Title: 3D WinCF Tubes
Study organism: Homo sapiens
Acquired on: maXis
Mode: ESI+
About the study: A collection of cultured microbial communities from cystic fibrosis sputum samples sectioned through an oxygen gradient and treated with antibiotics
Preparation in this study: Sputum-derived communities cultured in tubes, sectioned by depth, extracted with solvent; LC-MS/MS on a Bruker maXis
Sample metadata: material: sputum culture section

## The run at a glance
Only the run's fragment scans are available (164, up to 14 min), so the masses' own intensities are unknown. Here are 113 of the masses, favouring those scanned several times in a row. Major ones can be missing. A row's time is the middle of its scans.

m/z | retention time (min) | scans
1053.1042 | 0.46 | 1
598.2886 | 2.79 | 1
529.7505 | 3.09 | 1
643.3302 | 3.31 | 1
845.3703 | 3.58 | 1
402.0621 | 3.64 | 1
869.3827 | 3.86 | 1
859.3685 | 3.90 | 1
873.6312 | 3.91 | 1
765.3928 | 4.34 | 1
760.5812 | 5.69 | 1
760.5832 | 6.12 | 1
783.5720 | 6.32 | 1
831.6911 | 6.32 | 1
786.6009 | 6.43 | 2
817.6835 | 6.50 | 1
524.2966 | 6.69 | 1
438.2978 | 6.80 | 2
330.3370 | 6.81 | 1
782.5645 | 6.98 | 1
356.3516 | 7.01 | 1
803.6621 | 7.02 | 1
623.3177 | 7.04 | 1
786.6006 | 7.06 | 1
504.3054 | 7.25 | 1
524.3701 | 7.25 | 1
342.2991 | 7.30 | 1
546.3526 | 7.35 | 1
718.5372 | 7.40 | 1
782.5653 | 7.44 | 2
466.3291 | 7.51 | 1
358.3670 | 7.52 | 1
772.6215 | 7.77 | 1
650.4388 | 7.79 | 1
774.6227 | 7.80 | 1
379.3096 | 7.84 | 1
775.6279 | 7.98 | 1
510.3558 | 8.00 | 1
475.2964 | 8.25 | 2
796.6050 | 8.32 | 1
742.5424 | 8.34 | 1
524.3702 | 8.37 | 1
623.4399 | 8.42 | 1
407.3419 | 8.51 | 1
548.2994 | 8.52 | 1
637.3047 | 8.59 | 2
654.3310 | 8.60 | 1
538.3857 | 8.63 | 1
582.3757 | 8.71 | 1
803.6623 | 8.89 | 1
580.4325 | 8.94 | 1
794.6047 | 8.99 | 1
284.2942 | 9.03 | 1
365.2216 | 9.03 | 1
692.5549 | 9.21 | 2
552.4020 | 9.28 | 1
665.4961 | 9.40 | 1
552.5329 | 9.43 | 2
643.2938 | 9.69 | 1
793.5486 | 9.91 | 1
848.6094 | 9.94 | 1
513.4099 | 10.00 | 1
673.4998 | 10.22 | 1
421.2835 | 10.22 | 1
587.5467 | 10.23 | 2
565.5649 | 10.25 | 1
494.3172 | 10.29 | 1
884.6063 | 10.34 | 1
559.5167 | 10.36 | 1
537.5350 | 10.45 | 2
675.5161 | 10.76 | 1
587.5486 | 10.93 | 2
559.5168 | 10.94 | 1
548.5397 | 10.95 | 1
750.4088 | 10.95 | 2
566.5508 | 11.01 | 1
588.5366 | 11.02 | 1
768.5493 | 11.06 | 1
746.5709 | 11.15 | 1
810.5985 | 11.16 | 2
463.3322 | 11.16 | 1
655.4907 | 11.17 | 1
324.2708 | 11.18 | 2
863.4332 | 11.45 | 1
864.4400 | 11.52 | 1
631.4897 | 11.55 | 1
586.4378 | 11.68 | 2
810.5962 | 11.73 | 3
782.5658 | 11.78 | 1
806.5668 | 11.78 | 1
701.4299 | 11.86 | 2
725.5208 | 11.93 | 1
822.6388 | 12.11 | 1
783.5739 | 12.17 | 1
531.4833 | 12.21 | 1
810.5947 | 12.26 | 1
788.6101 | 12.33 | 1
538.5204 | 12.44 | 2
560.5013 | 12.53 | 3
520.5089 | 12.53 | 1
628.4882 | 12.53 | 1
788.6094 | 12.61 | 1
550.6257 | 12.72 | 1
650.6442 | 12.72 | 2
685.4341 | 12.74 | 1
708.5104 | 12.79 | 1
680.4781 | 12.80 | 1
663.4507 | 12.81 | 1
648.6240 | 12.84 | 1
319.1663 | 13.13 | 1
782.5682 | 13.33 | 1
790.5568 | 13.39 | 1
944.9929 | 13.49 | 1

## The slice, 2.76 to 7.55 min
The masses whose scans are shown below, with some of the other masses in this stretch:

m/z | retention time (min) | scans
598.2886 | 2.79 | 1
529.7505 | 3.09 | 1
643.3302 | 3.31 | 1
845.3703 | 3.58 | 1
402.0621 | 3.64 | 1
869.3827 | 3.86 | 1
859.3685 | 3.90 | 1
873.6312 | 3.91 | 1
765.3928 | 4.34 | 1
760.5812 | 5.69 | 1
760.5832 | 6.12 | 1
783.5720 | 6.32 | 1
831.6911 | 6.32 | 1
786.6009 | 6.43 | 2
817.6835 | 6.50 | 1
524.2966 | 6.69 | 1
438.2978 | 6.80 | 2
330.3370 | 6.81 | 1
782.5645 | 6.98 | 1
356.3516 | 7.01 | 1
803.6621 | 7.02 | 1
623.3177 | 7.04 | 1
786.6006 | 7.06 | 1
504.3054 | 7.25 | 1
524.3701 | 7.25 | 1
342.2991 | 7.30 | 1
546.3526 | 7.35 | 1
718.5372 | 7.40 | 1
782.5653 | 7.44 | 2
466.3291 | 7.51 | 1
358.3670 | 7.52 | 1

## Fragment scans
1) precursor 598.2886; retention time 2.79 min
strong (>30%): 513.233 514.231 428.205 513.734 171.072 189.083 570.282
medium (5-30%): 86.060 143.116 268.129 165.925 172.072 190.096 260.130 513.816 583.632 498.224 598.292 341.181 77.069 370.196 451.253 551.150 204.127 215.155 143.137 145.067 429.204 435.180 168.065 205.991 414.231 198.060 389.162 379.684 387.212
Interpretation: By mass alone: 86.060 C4H8NO+.

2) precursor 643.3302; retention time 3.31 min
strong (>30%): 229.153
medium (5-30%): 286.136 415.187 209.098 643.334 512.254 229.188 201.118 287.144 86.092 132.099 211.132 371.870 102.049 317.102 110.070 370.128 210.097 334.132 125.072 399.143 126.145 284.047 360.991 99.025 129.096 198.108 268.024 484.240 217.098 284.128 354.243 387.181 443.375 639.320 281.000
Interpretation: Likely formula C28H46N6O11 ([M+H]+, ion C28H47N6O11+). Confidence 0.82. Class: Polypeptides. A better scan would help confirm this.
Peaks:
- 110.070 C5H8N3+
- 125.072 C6H9N2O+
- 198.108 C5H16N3O5+
- 211.132 C12H19O3+
- 229.153 C11H21N2O3+
- 281.000 C5H5N4O10+
- 284.128 C17H18NO3+
- 286.136 C7H20N5O7+
- 354.243 C23H32NO2+
- 399.143 C11H23N6O10+
- 512.254 C19H38N5O11+ (loss of C9H9N)
- 643.334 C28H47N6O11+ precursor

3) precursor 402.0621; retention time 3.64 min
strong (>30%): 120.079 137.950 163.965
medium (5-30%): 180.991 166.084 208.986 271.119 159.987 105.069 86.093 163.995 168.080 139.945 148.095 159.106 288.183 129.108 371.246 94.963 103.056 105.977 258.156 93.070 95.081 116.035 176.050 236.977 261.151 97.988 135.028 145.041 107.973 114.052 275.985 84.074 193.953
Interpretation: By mass alone: 148.095 C6H14NO3+, 105.069 C8H9+, 93.070 C7H9+.

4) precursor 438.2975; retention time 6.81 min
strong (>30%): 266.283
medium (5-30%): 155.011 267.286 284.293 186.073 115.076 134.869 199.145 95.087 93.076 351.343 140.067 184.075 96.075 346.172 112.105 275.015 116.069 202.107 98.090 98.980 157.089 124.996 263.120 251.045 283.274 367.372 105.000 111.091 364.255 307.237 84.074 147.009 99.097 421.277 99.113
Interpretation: Tentative composition C21H45NO6P+. Much of the strong signal is not assigned to this ion.

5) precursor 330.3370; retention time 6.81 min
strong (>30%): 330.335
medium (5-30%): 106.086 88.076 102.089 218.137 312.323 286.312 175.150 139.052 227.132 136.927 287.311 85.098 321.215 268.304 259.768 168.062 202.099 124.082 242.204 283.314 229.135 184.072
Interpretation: Likely formula C20H43NO2 ([M+H]+, ion C20H44NO2+).

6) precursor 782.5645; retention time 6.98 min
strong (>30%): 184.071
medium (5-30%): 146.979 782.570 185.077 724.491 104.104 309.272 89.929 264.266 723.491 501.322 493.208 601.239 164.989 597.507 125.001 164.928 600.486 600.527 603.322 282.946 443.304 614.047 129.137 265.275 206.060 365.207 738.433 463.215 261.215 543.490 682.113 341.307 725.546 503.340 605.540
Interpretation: Likely formula C44H80NO8P ([M+H]+, ion C44H81NO8P+). Confidence 0.74. Class: Glycerophospholipids.
Peaks:
- 125.001 C2H6O4P+
- 206.060 C14H8NO+
- 264.266 C18H34N+
- 543.490 C33H68O3P+
- 723.491 C41H72O8P+ (loss of C3H9N)
- 724.491 C40H71NO8P+ (loss of C4H10)
- 725.546 C42H78O7P+ (loss of C2H3NO)
- 782.570 C44H81NO8P+ precursor

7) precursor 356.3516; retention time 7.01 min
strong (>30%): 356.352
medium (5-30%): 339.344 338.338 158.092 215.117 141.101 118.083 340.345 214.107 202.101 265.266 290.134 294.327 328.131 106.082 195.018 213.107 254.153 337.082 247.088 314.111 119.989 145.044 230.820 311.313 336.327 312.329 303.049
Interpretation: Tentative composition C22H46NO2+.

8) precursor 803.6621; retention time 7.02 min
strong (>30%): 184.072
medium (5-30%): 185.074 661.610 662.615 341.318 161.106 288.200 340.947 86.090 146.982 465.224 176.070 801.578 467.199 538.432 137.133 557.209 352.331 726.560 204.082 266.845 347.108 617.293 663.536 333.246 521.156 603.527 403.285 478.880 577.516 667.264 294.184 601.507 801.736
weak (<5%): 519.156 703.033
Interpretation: Tentative composition C45H92N2O7P+.
Peaks:
- 137.133 C10H17+
- 161.106 C10H13N2+
- 176.070 C10H10NO2+
- 204.082 C15H10N+
- 601.507 C34H70N2O4P+
- 662.615 C39H85NO4P+ (loss of C6H7NO3)

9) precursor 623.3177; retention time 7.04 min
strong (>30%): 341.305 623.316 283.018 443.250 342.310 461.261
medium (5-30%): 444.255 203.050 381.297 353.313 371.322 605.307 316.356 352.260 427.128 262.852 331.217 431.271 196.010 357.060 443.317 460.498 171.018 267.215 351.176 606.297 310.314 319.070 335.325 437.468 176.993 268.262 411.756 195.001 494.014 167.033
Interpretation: Probably LPI 18:0, C27H53O12P, as [M+Na]+. Confidence 0.74.
Peaks:
- 167.033 C8H7O4+
- 171.018 C5H9NaO3P+
- 195.001 C3H9NaO6P+
- 335.325 C21H44NaO+
- 341.305 C21H41O3+
- 443.250 C21H41NaO6P+ (loss of C6H12O6)
- 461.261 C21H43NaO7P+ (loss of C6H10O5)
- 605.307 C27H51NaO11P+ (loss of H2O)
- 623.316 C27H53NaO12P+ precursor

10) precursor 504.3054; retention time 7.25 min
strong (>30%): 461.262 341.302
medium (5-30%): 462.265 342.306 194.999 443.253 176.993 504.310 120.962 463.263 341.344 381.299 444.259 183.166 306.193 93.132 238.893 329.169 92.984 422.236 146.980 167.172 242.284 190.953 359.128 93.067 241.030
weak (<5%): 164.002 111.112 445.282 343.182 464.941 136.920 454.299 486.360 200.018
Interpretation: Tentatively the lipid LPE 18:0 (C23H48NO7P, [M+Na]+). Confidence 0.61.
Peaks:
- 242.284 C16H36N+
- 329.169 C13H30O7P+ (loss of C10H18NNa)
- 341.302 C21H41O3+ (loss of C2H7NNaO4P)
- 443.253 C21H41NaO6P+ (loss of C2H7NO)
- 461.262 C21H43NaO7P+ (loss of C2H5N)
- 504.310 C23H48NNaO7P+ precursor

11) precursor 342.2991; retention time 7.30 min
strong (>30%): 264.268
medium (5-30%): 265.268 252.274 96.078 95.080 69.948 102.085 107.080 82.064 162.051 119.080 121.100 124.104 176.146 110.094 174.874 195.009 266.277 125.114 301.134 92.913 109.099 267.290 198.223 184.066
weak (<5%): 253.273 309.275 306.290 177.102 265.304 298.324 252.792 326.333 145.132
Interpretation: Tentatively the lipid Cer 20:1;O2 (C20H39NO3, [M+H]+). Confidence 0.57.
Peaks:
- 82.064 C5H8N+
- 121.100 C9H13+
- 264.268 C18H34N+ (loss of C2H6O3)

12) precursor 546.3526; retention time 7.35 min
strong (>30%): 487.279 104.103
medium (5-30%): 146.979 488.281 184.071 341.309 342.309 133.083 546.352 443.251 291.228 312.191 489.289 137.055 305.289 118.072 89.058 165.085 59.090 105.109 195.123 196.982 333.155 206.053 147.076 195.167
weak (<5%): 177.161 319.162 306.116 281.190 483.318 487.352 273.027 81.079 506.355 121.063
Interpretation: Tentatively the lipid LPC 18:0 (C26H54NO7P, [M+Na]+). Confidence 0.54.
Peaks:
- 121.063 C6H10NaO+
- 206.053 C5H14NNaO4P+
- 281.190 C20H25O+
- 291.228 C17H32NaO2+
- 312.191 C13H31NO5P+
- 319.162 C13H29NaO5P+
- 443.251 C21H41NaO6P+ (loss of C5H13NO)
- 483.318 C25H49NaO5P+ (loss of CH5NO2)
- 487.279 C23H45NaO7P+ (loss of C3H9N)
- 487.352 C25H53NaO5P+ (loss of CHNO2)
- 489.289 C23H47NaO7P+ (loss of C3H7N)
- 546.352 C26H54NNaO7P+ precursor

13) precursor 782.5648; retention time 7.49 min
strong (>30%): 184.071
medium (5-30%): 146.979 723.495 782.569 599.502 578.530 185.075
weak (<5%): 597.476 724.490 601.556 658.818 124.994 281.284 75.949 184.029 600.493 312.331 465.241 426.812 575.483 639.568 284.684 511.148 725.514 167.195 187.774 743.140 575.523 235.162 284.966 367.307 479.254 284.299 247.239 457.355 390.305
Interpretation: Tentative composition C42H82NNaO8P+. Confidence 0.66. Class: Glycerophospholipids.
Peaks:
- 723.495 C39H73NaO8P+ (loss of C3H9N)
- 724.490 C38H72NNaO8P+ (loss of C4H10)
- 782.569 C42H82NNaO8P+ precursor

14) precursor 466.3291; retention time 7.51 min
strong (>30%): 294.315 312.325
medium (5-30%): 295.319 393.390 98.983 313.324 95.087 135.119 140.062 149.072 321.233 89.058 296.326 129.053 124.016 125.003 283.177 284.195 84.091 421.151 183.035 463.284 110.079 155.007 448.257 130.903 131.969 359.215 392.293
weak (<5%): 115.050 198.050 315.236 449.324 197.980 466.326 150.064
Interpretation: Tentatively the lipid LPE O-18:1 (C23H48NO6P, [M+H]+). Confidence 0.57.
Peaks:
- 95.087 C7H11+
- 98.983 H4O4P+
- 124.016 C2H7NO3P+
- 129.053 C6H9O3+
- 294.315 C20H40N+ (loss of C3H9O6P)
- 312.325 C20H42NO+ (loss of C3H7O5P)
- 392.293 C20H43NO4P+ (loss of C3H6O2)
- 466.326 C23H49NO6P+ precursor

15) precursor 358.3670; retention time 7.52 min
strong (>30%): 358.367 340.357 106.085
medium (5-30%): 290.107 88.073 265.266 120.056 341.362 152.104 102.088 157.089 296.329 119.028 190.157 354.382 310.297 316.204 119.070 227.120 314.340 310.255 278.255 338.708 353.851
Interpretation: Tentative composition C22H48NO2+.

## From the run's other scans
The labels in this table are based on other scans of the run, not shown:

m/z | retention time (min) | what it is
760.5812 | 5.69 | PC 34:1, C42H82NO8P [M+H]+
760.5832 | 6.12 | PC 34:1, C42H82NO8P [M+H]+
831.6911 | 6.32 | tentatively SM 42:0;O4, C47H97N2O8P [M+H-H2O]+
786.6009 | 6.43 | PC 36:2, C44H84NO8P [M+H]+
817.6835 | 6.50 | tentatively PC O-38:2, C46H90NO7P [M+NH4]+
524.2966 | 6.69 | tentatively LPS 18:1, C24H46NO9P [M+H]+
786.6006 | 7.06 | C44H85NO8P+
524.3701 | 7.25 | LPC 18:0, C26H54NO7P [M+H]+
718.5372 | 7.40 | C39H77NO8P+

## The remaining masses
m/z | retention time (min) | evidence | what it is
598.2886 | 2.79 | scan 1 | no label
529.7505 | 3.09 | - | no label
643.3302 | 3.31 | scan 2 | probably C28H46N6O11 [M+H]+
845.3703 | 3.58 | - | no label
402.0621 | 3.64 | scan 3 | no label
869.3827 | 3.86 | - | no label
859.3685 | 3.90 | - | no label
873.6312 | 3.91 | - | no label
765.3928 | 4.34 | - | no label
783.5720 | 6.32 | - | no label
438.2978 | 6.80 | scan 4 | tentatively C21H45NO6P+ (the spectrum may be mixed)
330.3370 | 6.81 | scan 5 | probably C20H43NO2 [M+H]+
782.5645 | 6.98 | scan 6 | probably C44H80NO8P [M+H]+
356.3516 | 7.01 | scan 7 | tentatively C22H46NO2+
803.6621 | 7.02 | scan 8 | tentatively C45H92N2O7P+
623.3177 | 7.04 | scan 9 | likely LPI 18:0, C27H53O12P [M+Na]+
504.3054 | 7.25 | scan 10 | tentatively LPE 18:0, C23H48NO7P [M+Na]+
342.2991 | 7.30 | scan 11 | tentatively Cer 20:1;O2, C20H39NO3 [M+H]+
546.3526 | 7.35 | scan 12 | tentatively LPC 18:0, C26H54NO7P [M+Na]+
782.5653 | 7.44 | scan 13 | tentatively C42H82NNaO8P+
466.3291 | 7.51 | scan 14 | tentatively LPE O-18:1, C23H48NO6P [M+H]+
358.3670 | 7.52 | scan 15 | tentatively C22H48NO2+